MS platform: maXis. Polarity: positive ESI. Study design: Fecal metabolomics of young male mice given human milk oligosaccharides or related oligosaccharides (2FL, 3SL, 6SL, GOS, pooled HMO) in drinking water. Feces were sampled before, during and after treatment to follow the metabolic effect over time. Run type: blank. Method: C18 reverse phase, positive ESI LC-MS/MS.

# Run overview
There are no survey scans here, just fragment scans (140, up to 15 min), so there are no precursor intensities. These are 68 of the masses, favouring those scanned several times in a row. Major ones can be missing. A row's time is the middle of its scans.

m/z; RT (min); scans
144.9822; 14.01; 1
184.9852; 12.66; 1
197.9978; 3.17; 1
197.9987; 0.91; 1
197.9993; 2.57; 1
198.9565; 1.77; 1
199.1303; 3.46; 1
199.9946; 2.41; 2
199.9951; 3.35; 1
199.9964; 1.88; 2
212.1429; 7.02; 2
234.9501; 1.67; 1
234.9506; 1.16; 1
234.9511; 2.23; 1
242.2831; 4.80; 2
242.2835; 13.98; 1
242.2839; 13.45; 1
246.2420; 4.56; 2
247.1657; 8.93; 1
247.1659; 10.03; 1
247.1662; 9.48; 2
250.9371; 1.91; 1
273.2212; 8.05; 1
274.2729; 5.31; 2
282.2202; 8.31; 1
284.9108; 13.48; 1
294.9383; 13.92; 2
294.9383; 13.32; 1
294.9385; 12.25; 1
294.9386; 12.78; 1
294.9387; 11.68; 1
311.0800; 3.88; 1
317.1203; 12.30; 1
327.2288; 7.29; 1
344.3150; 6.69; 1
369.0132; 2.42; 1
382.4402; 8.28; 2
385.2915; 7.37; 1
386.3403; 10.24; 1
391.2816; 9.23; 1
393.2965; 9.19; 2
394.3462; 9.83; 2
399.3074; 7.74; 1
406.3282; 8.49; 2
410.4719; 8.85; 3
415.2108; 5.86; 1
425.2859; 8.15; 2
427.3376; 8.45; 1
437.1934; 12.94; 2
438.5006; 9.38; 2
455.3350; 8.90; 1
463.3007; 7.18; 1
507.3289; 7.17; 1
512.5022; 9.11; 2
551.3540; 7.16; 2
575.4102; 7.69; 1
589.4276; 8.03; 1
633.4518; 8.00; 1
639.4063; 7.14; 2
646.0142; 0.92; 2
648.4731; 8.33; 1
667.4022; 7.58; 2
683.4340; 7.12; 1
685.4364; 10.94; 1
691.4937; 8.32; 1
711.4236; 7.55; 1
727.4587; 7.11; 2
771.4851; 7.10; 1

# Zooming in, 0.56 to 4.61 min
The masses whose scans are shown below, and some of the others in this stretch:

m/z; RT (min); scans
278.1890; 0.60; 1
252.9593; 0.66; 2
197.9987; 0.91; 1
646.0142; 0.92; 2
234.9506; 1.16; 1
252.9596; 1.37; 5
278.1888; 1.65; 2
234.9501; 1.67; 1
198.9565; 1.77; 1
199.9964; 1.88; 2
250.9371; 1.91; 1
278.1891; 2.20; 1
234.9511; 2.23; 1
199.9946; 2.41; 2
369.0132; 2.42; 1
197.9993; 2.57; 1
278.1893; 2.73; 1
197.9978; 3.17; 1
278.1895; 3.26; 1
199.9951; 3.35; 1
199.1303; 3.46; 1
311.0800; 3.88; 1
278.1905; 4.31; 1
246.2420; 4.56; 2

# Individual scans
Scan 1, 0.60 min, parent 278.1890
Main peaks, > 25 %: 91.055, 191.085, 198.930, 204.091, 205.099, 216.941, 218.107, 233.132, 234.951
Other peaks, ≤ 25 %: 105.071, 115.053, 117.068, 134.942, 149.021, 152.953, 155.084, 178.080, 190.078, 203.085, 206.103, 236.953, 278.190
Ion formula C20H24N+; adduct and structure open. This scan alone may not settle the call. Some main peaks are unassigned, so the spectrum may be mixed.

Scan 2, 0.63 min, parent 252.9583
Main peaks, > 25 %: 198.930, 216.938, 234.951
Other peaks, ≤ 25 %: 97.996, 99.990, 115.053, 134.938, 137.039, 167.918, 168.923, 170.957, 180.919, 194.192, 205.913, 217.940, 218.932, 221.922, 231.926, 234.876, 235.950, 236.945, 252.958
Likely inorganic or metal-containing ion. This scan alone may not settle the call. Estimated probability 0.78.

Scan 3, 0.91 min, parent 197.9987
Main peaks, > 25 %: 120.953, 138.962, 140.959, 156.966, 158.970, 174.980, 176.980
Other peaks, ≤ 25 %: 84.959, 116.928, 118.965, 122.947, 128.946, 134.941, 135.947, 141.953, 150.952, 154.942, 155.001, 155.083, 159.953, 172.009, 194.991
Likely inorganic or metal-containing ion. This scan alone may not settle the call. Estimated probability 0.73.

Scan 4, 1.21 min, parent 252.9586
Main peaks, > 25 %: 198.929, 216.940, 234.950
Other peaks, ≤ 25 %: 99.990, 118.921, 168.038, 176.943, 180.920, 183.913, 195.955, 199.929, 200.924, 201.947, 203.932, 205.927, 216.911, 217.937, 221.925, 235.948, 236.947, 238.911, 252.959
Likely inorganic or metal-containing ion. Estimated probability 0.80.

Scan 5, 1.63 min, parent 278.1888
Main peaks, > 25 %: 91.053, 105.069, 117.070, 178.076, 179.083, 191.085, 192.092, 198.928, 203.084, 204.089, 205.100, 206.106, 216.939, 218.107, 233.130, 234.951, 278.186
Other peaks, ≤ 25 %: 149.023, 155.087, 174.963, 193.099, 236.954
Ion formula C20H24N+; adduct and structure open. This scan alone may not settle the call. Some main peaks are unassigned, so the spectrum may be mixed.

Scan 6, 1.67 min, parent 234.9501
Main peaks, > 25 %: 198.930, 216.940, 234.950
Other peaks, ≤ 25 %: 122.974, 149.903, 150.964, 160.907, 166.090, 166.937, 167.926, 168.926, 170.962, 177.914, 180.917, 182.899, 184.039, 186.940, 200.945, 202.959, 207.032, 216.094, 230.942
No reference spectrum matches. Formula: undetermined. Losses from the precursor: H2O to 216.940, 3 H2O to 180.917.

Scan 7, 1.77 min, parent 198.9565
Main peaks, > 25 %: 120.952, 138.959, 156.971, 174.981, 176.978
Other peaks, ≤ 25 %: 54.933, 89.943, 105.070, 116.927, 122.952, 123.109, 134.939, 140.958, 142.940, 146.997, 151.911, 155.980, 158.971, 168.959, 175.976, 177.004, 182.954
Likely inorganic or metal-containing ion. This scan alone may not settle the call. Estimated probability 0.69.

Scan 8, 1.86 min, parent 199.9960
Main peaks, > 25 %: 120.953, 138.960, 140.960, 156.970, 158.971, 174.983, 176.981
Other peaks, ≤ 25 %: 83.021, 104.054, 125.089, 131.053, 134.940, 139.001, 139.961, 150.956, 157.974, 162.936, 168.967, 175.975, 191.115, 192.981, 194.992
Likely inorganic or metal-containing ion. This scan alone may not settle the call. Estimated probability 0.75.

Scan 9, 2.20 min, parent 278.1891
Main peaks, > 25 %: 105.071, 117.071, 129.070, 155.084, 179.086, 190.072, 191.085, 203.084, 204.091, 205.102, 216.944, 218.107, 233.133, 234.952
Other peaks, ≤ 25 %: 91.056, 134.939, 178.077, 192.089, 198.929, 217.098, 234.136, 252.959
Ion formula C20H24N+; adduct and structure open. This scan alone may not settle the call. Some main peaks are unassigned, so the spectrum may be mixed.

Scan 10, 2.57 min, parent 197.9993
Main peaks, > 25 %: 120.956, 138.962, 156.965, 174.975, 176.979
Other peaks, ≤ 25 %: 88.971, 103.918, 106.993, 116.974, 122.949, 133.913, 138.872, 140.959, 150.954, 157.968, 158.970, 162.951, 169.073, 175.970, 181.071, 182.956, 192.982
Likely inorganic or metal-containing ion. This scan alone may not settle the call. Estimated probability 0.75.

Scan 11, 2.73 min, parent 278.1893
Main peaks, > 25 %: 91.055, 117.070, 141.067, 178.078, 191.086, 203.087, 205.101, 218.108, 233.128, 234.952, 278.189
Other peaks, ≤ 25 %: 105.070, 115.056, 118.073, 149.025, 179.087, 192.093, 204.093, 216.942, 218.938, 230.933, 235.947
Ion formula C20H24N+; adduct and structure open.

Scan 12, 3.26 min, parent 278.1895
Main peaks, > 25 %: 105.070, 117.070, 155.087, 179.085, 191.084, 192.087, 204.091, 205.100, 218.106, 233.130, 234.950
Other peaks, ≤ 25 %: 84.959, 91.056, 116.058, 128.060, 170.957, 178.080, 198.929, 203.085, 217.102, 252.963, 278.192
Ion formula C20H24N+; adduct and structure open. This scan alone may not settle the call. Some main peaks are unassigned, so the spectrum may be mixed.

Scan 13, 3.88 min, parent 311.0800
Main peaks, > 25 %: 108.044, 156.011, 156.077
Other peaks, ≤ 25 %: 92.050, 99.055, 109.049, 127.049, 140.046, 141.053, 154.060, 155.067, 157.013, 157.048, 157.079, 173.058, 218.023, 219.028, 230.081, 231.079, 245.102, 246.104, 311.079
[M+H]+ of C12H14N4O4S, probably Sulfadimethoxine, COc1cc(NS(=O)(=O)c2ccc(N)cc2)nc(OC)n1. Estimated probability 0.78. Class: Benzene and substituted derivatives.
Candidates for C12H14N4O4S [M+H]+, with the chance of each: Sulfadimethoxine, COc1cc(NS(=O)(=O)c2ccc(N)cc2)nc(OC)n1 0.78; sulphamoprine, COc1cc(OC)nc(NS(=O)(=O)c2ccc(N)cc2)n1 0.09; Sulfadoxine, COc1ncnc(NS(=O)(=O)c2ccc(N)cc2)c1OC 0.05; something else 0.08
Fragment ions: 92.050: C6H6N+ from *c1ccc(N)cc1; 108.044: C6H6NO+; 127.049: C5H7N2O2+; 154.060: C6H8N3O2+ from *Nc1cc(OC)nc(OC)n1; 156.011: C6H6NO2S+ from *S(=O)(=O)c1ccc(N)cc1; 156.077: C6H10N3O2+ from *Nc1cc(OC)nc(OC)n1; 218.023: C6H8N3O4S+ from *S(=O)(=O)Nc1cc(OC)nc(OC)n1; 245.102: C12H13N4O2+ loss of H2O2S; 311.079: C12H15N4O4S+ (precursor)

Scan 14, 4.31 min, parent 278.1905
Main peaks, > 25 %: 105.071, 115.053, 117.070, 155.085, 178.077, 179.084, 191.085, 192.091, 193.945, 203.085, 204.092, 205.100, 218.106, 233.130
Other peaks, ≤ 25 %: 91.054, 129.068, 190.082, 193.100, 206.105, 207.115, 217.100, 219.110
Ion formula C20H24N+; adduct and structure open. Some main peaks are unassigned, so the spectrum may be mixed.

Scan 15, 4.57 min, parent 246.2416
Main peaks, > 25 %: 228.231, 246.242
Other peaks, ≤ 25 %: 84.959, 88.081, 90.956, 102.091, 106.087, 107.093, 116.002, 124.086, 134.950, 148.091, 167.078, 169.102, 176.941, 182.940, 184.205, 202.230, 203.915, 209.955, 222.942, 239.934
Tentative composition C14H32NO2+.

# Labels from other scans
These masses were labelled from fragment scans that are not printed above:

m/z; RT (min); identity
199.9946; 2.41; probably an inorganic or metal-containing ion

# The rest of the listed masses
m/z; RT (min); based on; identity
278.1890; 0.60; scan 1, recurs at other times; probably C20H24N+ (the spectrum may be mixed) (perhaps background, or a peak's tail)
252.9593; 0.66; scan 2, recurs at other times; probably an inorganic or metal-containing ion (perhaps background, or a peak's tail)
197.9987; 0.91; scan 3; probably an inorganic or metal-containing ion
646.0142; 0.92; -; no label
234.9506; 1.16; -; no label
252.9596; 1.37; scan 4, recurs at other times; probably an inorganic or metal-containing ion (perhaps background, or a peak's tail)
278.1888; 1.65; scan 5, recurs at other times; probably C20H24N+ (the spectrum may be mixed) (perhaps background, or a peak's tail)
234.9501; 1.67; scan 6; no label
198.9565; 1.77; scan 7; probably an inorganic or metal-containing ion
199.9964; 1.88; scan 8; probably an inorganic or metal-containing ion
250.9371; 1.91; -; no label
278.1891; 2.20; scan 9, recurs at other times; probably C20H24N+ (the spectrum may be mixed) (perhaps background, or a peak's tail)
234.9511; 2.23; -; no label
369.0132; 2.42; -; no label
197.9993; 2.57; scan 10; probably an inorganic or metal-containing ion
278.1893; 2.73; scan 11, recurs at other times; probably C20H24N+ (perhaps background, or a peak's tail)
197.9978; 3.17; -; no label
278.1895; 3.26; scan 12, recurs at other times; probably C20H24N+ (the spectrum may be mixed) (perhaps background, or a peak's tail)
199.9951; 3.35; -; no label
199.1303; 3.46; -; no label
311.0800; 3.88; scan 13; likely Sulfadimethoxine, C12H14N4O4S [M+H]+, often an added standard
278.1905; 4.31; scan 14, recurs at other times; probably C20H24N+ (the spectrum may be mixed) (perhaps background, or a peak's tail)
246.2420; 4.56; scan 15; tentatively C14H32NO2+